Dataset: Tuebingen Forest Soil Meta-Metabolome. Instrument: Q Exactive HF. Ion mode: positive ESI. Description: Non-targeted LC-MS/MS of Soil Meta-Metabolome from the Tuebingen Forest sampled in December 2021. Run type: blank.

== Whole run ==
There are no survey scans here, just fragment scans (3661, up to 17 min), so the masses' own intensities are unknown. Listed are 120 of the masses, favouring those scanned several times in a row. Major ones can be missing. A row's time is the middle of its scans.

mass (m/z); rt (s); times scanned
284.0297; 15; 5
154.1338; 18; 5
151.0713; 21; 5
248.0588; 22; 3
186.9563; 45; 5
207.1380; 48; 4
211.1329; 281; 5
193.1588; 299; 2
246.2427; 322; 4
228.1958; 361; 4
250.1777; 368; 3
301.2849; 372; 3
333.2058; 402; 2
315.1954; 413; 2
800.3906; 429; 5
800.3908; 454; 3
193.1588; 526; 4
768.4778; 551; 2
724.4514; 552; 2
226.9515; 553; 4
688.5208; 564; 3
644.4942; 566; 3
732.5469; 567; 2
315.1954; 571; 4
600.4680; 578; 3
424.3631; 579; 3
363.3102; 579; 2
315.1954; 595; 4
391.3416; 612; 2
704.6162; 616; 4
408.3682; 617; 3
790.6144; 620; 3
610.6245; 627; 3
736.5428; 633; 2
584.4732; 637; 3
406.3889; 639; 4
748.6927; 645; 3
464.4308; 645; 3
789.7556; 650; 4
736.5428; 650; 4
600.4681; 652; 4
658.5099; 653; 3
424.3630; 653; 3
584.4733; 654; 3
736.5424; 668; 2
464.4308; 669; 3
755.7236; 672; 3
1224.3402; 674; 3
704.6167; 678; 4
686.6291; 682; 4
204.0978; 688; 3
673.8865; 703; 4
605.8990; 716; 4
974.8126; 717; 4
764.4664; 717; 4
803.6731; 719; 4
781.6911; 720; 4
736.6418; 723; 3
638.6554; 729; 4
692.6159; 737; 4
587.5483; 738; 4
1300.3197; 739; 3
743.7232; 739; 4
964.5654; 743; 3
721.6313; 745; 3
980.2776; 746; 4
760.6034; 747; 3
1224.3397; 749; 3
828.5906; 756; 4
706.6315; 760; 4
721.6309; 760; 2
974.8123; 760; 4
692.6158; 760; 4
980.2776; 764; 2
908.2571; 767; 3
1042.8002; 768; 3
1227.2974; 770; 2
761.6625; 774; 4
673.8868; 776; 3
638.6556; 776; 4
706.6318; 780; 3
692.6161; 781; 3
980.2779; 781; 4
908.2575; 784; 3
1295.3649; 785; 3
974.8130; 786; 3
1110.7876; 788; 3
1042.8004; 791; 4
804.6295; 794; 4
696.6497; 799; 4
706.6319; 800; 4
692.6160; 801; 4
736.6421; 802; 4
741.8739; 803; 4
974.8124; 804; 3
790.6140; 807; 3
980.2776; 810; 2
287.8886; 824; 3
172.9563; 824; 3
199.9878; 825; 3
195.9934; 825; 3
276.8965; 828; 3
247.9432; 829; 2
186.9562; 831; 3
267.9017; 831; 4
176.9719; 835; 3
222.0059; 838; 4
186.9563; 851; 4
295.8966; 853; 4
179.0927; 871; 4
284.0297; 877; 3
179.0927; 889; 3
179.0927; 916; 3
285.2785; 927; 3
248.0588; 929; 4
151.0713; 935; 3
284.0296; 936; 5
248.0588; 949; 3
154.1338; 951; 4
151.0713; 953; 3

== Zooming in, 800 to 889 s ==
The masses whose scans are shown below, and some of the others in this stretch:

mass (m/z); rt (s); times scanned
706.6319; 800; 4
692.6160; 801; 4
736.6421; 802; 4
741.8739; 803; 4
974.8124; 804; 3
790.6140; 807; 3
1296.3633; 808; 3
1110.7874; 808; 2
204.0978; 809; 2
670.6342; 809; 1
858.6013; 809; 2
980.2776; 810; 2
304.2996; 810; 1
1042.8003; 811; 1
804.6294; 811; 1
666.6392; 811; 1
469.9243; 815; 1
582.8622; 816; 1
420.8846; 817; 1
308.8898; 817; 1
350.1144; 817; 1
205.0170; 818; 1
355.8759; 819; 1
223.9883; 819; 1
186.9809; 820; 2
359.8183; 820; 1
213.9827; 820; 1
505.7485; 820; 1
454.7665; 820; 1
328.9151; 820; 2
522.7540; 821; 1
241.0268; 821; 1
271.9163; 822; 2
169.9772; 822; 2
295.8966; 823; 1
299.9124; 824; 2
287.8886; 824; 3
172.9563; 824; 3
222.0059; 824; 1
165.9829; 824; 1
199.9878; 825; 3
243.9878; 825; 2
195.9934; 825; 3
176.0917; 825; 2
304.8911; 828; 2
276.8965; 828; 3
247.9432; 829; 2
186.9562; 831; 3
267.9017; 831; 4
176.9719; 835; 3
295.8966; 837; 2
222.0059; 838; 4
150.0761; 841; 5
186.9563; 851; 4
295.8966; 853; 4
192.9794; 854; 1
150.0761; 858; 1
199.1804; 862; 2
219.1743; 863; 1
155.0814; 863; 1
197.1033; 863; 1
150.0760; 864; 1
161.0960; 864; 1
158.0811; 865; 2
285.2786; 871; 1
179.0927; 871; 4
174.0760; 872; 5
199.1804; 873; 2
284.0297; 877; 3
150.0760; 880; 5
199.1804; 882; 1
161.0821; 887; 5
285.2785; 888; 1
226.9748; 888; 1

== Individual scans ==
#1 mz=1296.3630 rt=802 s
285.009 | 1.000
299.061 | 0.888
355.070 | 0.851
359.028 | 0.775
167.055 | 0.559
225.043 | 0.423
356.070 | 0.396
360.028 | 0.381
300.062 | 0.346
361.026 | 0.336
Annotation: Reads as siloxane background ion.

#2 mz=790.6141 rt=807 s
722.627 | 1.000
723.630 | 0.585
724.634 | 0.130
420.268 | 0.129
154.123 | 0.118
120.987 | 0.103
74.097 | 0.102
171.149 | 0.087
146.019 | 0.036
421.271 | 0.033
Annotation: By mass alone: 171.149 C9H19N2O+, 154.123 C9H16NO+, 74.097 C4H12N+.

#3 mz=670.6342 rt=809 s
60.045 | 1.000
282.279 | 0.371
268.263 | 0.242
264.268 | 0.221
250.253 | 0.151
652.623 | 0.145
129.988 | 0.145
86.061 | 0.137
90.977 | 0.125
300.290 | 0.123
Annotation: Likely formula C41H83NO5 ([M+H]+, ion C41H84NO5+). Likely class: Sphingolipids.
Assigned peaks: 300.290 = C18H38NO2+ | 282.279 = C18H36NO+ | 264.268 = C18H34N+ | 250.253 = C17H32N+ | 86.061 = C4H8NO+ | 60.045 = C2H6NO+

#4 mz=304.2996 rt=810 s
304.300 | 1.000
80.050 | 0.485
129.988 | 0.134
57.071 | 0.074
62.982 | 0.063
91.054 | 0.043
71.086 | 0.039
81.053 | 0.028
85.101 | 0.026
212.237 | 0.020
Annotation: Cetylpyridinium, CCCCCCCCCCCCCCCC[n+]1ccccc1 or a close isomer (C21H38N, [M]+). Likely class: Pyridines and derivatives.
Assigned peaks: 304.300 = C21H38N+ (precursor) | 212.237 = C14H30N+ (loss of C7H8) | 91.054 = C7H7+ | 85.101 = C6H13+ | 80.050 = C5H6N+ | 71.086 = C5H11+ | 57.071 = C4H9+

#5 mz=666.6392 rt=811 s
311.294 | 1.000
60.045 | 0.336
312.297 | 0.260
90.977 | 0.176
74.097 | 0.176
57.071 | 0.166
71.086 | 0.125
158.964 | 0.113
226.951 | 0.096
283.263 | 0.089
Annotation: Ion formula probably C42H84NO4+.

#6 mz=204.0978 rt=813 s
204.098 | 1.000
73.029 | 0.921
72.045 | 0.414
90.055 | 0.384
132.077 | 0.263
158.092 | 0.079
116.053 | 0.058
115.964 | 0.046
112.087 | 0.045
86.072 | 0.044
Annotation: Ion formula probably C7H14N3O4+.
Assigned peaks: 204.098 = C7H14N3O4+ (precursor) | 158.092 = C6H12N3O2+ (loss of CH2O2) | 132.077 = C4H10N3O2+ (loss of C3H4O2) | 112.087 = C5H10N3+ (loss of C2H4O4) | 90.055 = C3H8NO2+ (loss of C4H6N2O2) | 86.072 = C3H8N3+ (loss of C4H6O4) | 73.029 = C3H5O2+ (loss of C4H9N3O2) | 72.045 = C3H6NO+ (loss of C4H8N2O3)

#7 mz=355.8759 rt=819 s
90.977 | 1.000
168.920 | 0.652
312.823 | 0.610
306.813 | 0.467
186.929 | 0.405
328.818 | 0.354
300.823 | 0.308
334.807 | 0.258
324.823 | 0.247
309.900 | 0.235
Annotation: Reads as inorganic or metal-containing ion.

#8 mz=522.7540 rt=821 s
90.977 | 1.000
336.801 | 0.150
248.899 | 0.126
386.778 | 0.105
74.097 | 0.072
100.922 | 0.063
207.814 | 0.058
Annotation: Reads as inorganic or metal-containing ion.

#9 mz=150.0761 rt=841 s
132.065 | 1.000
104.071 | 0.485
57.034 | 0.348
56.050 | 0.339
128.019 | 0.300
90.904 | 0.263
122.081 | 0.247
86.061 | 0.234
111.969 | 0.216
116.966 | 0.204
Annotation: Likely formula C5H11NO4 ([M+H]+, ion C5H12NO4+).
Assigned peaks: 132.065 = C5H10NO3+ (loss of H2O) | 122.081 = C4H12NO3+ (loss of CO) | 104.071 = C4H10NO2+ (loss of CH2O2) | 86.061 = C4H8NO+ (loss of CH2O2 + H2O) | 57.034 = C3H5O+ (loss of C2H7NO3) | 56.050 = C3H6N+ (loss of C2H6O4)

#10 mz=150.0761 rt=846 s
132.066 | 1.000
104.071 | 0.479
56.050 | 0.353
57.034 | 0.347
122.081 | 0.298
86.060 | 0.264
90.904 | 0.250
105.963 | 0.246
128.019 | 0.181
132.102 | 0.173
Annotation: Likely formula C5H11NO4 ([M+H]+, ion C5H12NO4+).
Assigned peaks: 132.066 = C5H10NO3+ (loss of H2O) | 122.081 = C4H12NO3+ (loss of CO) | 104.071 = C4H10NO2+ (loss of CH2O2) | 86.060 = C4H8NO+ (loss of CH2O2 + H2O) | 57.034 = C3H5O+ (loss of C2H7NO3) | 56.050 = C3H6N+ (loss of C2H6O4)

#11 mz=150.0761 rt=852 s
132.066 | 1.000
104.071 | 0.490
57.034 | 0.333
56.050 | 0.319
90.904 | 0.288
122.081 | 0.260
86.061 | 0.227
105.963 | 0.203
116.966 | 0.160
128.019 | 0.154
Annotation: Likely formula C5H11NO4 ([M+H]+, ion C5H12NO4+).
Assigned peaks: 132.066 = C5H10NO3+ (loss of H2O) | 122.081 = C4H12NO3+ (loss of CO) | 104.071 = C4H10NO2+ (loss of CH2O2) | 86.061 = C4H8NO+ (loss of CH2O2 + H2O) | 57.034 = C3H5O+ (loss of C2H7NO3) | 56.050 = C3H6N+ (loss of C2H6O4)

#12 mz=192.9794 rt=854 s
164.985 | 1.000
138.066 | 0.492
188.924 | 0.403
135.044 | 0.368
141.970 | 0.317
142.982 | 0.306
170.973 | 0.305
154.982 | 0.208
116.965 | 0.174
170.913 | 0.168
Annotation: Reads as inorganic or metal-containing ion.

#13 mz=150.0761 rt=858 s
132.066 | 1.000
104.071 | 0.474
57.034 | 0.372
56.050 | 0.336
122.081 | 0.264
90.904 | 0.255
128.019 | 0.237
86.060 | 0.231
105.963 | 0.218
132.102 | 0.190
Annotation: Likely formula C5H11NO4 ([M+H]+, ion C5H12NO4+).
Assigned peaks: 132.066 = C5H10NO3+ (loss of H2O) | 122.081 = C4H12NO3+ (loss of CO) | 104.071 = C4H10NO2+ (loss of CH2O2) | 86.060 = C4H8NO+ (loss of CH2O2 + H2O) | 57.034 = C3H5O+ (loss of C2H7NO3) | 56.050 = C3H6N+ (loss of C2H6O4)

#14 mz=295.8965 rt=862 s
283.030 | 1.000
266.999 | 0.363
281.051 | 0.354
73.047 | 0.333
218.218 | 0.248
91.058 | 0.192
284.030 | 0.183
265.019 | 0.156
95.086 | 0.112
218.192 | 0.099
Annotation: Reads as inorganic or metal-containing ion. A better scan would help confirm this.

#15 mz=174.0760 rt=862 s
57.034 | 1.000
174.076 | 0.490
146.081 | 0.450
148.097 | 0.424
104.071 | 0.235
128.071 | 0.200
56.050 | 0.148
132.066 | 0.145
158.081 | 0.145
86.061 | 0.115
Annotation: The ion is C7H12NO4+.
Assigned peaks: 174.076 = C7H12NO4+ (precursor) | 146.081 = C6H12NO3+ (loss of CO) | 132.066 = C5H10NO3+ (loss of C2H2O) | 128.071 = C6H10NO2+ (loss of CH2O2) | 104.071 = C4H10NO2+ (loss of C3H2O2) | 86.061 = C4H8NO+ (loss of C3H4O3) | 57.034 = C3H5O+ (loss of C4H7NO3) | 56.050 = C3H6N+ (loss of C4H6O4)

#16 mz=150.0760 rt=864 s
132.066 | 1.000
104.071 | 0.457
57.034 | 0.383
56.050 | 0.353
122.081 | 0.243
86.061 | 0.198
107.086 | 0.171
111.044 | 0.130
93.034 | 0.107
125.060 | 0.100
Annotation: Likely formula C5H11NO4 ([M+H]+, ion C5H12NO4+).
Assigned peaks: 132.066 = C5H10NO3+ (loss of H2O) | 122.081 = C4H12NO3+ (loss of CO) | 104.071 = C4H10NO2+ (loss of CH2O2) | 86.061 = C4H8NO+ (loss of CH2O2 + H2O) | 57.034 = C3H5O+ (loss of C2H7NO3) | 56.050 = C3H6N+ (loss of C2H6O4)

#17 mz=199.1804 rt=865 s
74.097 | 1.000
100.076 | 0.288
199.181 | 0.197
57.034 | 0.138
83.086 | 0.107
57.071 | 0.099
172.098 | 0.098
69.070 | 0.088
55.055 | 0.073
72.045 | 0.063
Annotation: Likely formula C11H22N2O ([M+H]+, ion C11H23N2O+). Likely class: Organic carbonic acids and derivatives.
Chance of each structure for C11H22N2O [M+H]+: 0.28 3-cyclohexyl-1,1-diethylurea, CCN(CC)C(=O)NC1CCCCC1 | 0.72 not listed
Assigned peaks: 199.181 = C11H23N2O+ (precursor) | 100.076 = C5H10NO+ (loss of C6H13N) | 83.086 = C6H11+ (loss of C5H12N2O) | 74.097 = C4H12N+ (loss of C7H11NO) | 72.045 = C3H6NO+ (loss of C8H17N) | 69.070 = C5H9+ (loss of C6H14N2O) | 57.071 = C4H9+ (loss of C7H14N2O) | 57.034 = C3H5O+ (loss of C8H18N2) | 55.055 = C4H7+ (loss of C7H16N2O)

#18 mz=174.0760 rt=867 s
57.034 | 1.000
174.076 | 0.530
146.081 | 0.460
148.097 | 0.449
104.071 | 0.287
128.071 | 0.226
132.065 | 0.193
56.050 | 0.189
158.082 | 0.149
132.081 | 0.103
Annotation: The ion is C7H12NO4+.
Chance of each structure for C7H11NO4 [M+H]+: 0.19 2-(2-oxobutanoylamino)propanoic acid, CCC(=O)C(=O)NC(C)C(=O)O | 0.81 not listed
Assigned peaks: 174.076 = C7H12NO4+ (precursor) | 146.081 = C6H12NO3+ (loss of CO) | 132.065 = C5H10NO3+ (loss of C2H2O) | 128.071 = C6H10NO2+ (loss of CH2O2) | 104.071 = C4H10NO2+ (loss of C3H2O2) | 57.034 = C3H5O+ (loss of C4H7NO3) | 56.050 = C3H6N+ (loss of C4H6O4)

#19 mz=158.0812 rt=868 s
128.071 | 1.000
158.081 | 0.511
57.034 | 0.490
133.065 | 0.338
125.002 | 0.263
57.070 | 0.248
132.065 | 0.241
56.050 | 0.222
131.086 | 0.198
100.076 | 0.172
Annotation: The ion is C7H12NO3+.
Assigned peaks: 158.081 = C7H12NO3+ (precursor) | 132.065 = C5H10NO3+ (loss of C2H2) | 128.071 = C6H10NO2+ (loss of CH2O) | 100.076 = C5H10NO+ (loss of C2H2O2) | 57.070 = C4H9+ (loss of C3H3NO3) | 57.034 = C3H5O+ (loss of C4H7NO2) | 56.050 = C3H6N+ (loss of C4H6O3)

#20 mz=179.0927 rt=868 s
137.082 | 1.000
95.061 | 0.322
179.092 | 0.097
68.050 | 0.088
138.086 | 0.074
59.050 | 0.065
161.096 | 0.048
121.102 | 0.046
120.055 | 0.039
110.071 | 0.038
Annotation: The ion is C8H11N4O+.
Assigned peaks: 179.092 = C8H11N4O+ (precursor) | 137.082 = C6H9N4+ (loss of C2H2O) | 95.061 = C5H7N2+ (loss of C3H4N2O) | 68.050 = C4H6N+ (loss of C4H5N3O) | 59.050 = C3H7O+ (loss of C5H4N4)

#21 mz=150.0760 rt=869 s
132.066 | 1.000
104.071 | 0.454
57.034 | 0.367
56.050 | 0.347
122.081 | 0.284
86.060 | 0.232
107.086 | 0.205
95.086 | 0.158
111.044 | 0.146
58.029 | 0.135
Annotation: Likely formula C5H11NO4 ([M+H]+, ion C5H12NO4+).
Assigned peaks: 132.066 = C5H10NO3+ (loss of H2O) | 122.081 = C4H12NO3+ (loss of CO) | 104.071 = C4H10NO2+ (loss of CH2O2) | 86.060 = C4H8NO+ (loss of CH2O2 + H2O) | 58.029 = C2H4NO+ (loss of C3H8O3) | 57.034 = C3H5O+ (loss of C2H7NO3) | 56.050 = C3H6N+ (loss of C2H6O4)

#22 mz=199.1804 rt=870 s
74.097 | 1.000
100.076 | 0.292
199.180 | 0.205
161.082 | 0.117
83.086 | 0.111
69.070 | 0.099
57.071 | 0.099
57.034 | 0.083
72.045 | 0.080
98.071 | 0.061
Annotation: Likely formula C11H22N2O ([M+H]+, ion C11H23N2O+). Likely class: Organic carbonic acids and derivatives.
Chance of each structure for C11H22N2O [M+H]+: 0.20 3-cyclohexyl-1,1-diethylurea, CCN(CC)C(=O)NC1CCCCC1 | 0.80 not listed
Assigned peaks: 199.180 = C11H23N2O+ (precursor) | 100.076 = C5H10NO+ (loss of C6H13N) | 83.086 = C6H11+ (loss of C5H12N2O) | 74.097 = C4H12N+ (loss of C7H11NO) | 72.045 = C3H6NO+ (loss of C8H17N) | 69.070 = C5H9+ (loss of C6H14N2O) | 57.071 = C4H9+ (loss of C7H14N2O) | 57.034 = C3H5O+ (loss of C8H18N2)

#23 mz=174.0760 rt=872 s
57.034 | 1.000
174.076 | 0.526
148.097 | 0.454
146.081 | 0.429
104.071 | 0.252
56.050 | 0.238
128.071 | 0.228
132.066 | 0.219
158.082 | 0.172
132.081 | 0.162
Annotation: The ion is C7H12NO4+.
Chance of each structure for C7H11NO4 [M+H]+: 0.19 2-(2-oxobutanoylamino)propanoic acid, CCC(=O)C(=O)NC(C)C(=O)O | 0.81 not listed
Assigned peaks: 174.076 = C7H12NO4+ (precursor) | 146.081 = C6H12NO3+ (loss of CO) | 132.066 = C5H10NO3+ (loss of C2H2O) | 128.071 = C6H10NO2+ (loss of CH2O2) | 104.071 = C4H10NO2+ (loss of C3H2O2) | 57.034 = C3H5O+ (loss of C4H7NO3) | 56.050 = C3H6N+ (loss of C4H6O4)

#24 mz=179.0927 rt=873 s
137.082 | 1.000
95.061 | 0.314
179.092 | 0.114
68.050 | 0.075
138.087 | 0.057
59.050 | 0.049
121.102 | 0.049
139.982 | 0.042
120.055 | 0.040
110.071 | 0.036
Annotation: The ion is C8H11N4O+.
Assigned peaks: 179.092 = C8H11N4O+ (precursor) | 137.082 = C6H9N4+ (loss of C2H2O) | 120.055 = C6H6N3+ (loss of C2H5NO) | 95.061 = C5H7N2+ (loss of C3H4N2O) | 68.050 = C4H6N+ (loss of C4H5N3O) | 59.050 = C3H7O+ (loss of C5H4N4)

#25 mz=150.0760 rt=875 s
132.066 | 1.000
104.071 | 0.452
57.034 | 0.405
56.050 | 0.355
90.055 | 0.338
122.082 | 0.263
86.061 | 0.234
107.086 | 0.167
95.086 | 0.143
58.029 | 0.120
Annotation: Likely formula C5H11NO4 ([M+H]+, ion C5H12NO4+).
Assigned peaks: 132.066 = C5H10NO3+ (loss of H2O) | 122.082 = C4H12NO3+ (loss of CO) | 104.071 = C4H10NO2+ (loss of CH2O2) | 90.055 = C3H8NO2+ (loss of C2H4O2) | 86.061 = C4H8NO+ (loss of CH2O2 + H2O) | 58.029 = C2H4NO+ (loss of C3H8O3) | 57.034 = C3H5O+ (loss of C2H7NO3) | 56.050 = C3H6N+ (loss of C2H6O4)

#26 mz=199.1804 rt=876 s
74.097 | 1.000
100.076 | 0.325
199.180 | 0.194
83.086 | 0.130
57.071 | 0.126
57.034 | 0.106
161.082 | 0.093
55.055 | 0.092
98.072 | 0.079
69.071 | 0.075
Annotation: Likely formula C11H22N2O ([M+H]+, ion C11H23N2O+). Likely class: Organic carbonic acids and derivatives.
Chance of each structure for C11H22N2O [M+H]+: 0.20 3-cyclohexyl-1,1-diethylurea, CCN(CC)C(=O)NC1CCCCC1 | 0.80 not listed
Assigned peaks: 199.180 = C11H23N2O+ (precursor) | 100.076 = C5H10NO+ (loss of C6H13N) | 83.086 = C6H11+ (loss of C5H12N2O) | 74.097 = C4H12N+ (loss of C7H11NO) | 69.071 = C5H9+ (loss of C6H14N2O) | 57.071 = C4H9+ (loss of C7H14N2O) | 57.034 = C3H5O+ (loss of C8H18N2) | 55.055 = C4H7+ (loss of C7H16N2O)

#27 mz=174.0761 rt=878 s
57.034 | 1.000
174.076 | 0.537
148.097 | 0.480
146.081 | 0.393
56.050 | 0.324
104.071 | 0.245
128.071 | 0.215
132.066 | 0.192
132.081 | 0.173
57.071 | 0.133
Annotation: The ion is C7H12NO4+.
Chance of each structure for C7H11NO4 [M+H]+: 0.19 2-(2-oxobutanoylamino)propanoic acid, CCC(=O)C(=O)NC(C)C(=O)O | 0.81 not listed
Assigned peaks: 174.076 = C7H12NO4+ (precursor) | 146.081 = C6H12NO3+ (loss of CO) | 132.066 = C5H10NO3+ (loss of C2H2O) | 128.071 = C6H10NO2+ (loss of CH2O2) | 104.071 = C4H10NO2+ (loss of C3H2O2) | 57.071 = C4H9+ (loss of C3H3NO4) | 57.034 = C3H5O+ (loss of C4H7NO3) | 56.050 = C3H6N+ (loss of C4H6O4)

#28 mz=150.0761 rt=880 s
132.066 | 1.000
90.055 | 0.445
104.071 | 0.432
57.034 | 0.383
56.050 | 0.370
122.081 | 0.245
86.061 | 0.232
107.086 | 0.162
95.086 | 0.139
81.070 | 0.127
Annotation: The ion is C5H12NO4+.
Assigned peaks: 132.066 = C5H10NO3+ (loss of H2O) | 122.081 = C4H12NO3+ (loss of CO) | 104.071 = C4H10NO2+ (loss of CH2O2) | 90.055 = C3H8NO2+ (loss of C2H4O2) | 86.061 = C4H8NO+ (loss of CH2O2 + H2O) | 57.034 = C3H5O+ (loss of C2H7NO3) | 56.050 = C3H6N+ (loss of C2H6O4)

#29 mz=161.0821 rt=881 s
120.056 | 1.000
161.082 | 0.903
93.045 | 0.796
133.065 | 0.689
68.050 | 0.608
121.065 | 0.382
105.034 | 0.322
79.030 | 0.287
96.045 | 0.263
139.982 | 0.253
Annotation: The ion is C8H9N4+.
Assigned peaks: 161.082 = C8H9N4+ (precursor) | 133.065 = C7H7N3+• | 121.065 = C6H7N3+• | 120.056 = C6H6N3+ (loss of C2H3N) | 93.045 = C5H5N2+ (loss of C3H4N2) | 79.030 = C4H3N2+ (loss of C4H6N2) | 68.050 = C4H6N+ (loss of C4H3N3)

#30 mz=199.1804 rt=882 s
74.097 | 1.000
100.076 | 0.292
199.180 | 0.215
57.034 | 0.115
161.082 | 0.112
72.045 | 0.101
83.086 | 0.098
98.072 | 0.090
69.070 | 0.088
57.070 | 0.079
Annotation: Likely formula C11H22N2O ([M+H]+, ion C11H23N2O+).
Chance of each structure for C11H22N2O [M+H]+: 0.29 3-cyclohexyl-1,1-diethylurea, CCN(CC)C(=O)NC1CCCCC1 | 0.71 not listed
Assigned peaks: 199.180 = C11H23N2O+ (precursor) | 100.076 = C5H10NO+ (loss of C6H13N) | 83.086 = C6H11+ (loss of C5H12N2O) | 74.097 = C4H12N+ (loss of C7H11NO) | 72.045 = C3H6NO+ (loss of C8H17N) | 69.070 = C5H9+ (loss of C6H14N2O) | 57.070 = C4H9+ (loss of C7H14N2O) | 57.034 = C3H5O+ (loss of C8H18N2)

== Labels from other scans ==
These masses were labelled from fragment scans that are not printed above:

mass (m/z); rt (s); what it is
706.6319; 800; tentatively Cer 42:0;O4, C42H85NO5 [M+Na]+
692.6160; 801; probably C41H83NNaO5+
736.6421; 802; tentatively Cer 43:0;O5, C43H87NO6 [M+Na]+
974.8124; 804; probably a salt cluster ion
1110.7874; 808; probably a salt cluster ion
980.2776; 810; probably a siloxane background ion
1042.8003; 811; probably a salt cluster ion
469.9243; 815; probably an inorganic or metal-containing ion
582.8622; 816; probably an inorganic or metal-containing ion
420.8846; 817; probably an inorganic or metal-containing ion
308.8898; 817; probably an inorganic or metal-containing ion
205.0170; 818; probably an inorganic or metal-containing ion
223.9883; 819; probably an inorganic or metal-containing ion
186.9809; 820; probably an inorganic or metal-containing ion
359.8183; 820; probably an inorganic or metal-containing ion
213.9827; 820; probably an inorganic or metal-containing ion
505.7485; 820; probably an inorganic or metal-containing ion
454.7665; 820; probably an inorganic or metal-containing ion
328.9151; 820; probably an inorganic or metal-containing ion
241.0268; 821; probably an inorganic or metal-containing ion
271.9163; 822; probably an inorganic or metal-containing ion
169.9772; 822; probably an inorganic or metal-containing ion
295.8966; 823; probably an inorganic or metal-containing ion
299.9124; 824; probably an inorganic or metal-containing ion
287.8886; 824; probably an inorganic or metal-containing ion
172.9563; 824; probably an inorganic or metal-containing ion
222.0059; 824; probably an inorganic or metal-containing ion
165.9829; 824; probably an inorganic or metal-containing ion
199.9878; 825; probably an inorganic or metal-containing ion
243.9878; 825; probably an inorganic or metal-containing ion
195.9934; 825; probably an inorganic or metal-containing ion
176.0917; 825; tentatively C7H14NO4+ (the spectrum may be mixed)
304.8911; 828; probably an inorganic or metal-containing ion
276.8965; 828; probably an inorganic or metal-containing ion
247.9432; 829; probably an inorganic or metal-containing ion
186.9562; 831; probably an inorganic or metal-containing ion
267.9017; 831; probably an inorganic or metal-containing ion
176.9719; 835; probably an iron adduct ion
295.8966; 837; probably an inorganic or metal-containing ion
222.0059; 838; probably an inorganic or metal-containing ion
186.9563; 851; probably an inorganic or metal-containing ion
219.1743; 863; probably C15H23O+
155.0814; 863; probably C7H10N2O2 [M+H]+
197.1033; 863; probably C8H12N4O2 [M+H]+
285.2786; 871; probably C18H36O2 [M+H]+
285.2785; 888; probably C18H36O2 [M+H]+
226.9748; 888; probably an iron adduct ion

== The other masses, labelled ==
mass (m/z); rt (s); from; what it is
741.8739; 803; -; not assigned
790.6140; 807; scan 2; not assigned
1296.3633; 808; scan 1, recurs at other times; probably a siloxane background ion (perhaps background, or a peak's tail)
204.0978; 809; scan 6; tentatively C7H14N3O4+
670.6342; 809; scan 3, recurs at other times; probably C41H83NO5 [M+H]+ (perhaps background, or a peak's tail)
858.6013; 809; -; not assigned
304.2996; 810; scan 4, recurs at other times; Cetylpyridinium or an isomer, C21H38N [M]+, usually a lab contaminant (perhaps background, or a peak's tail)
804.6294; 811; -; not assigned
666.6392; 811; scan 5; tentatively C42H84NO4+
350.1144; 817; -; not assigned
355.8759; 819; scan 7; probably an inorganic or metal-containing ion
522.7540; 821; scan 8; probably an inorganic or metal-containing ion
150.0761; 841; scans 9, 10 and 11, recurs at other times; probably C5H11NO4 [M+H]+ (perhaps background, or a peak's tail)
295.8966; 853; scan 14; probably an inorganic or metal-containing ion
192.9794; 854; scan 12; probably an inorganic or metal-containing ion
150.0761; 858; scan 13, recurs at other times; probably C5H11NO4 [M+H]+ (perhaps background, or a peak's tail)
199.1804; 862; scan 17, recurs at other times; probably C11H22N2O [M+H]+ (perhaps background, or a peak's tail)
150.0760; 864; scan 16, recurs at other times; probably C5H11NO4 [M+H]+ (perhaps background, or a peak's tail)
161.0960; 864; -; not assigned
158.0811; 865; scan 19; C7H12NO3+
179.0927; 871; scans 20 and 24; C8H11N4O+
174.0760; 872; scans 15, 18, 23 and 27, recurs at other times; C7H12NO4+ (perhaps background, or a peak's tail)
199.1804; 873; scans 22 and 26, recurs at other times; probably C11H22N2O [M+H]+ (perhaps background, or a peak's tail)
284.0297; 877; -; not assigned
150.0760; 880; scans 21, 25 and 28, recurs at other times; probably C5H11NO4 [M+H]+ (perhaps background, or a peak's tail)
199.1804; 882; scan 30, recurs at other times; probably C11H22N2O [M+H]+ (perhaps background, or a peak's tail)
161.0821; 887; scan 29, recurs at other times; C8H9N4+ (perhaps background, or a peak's tail)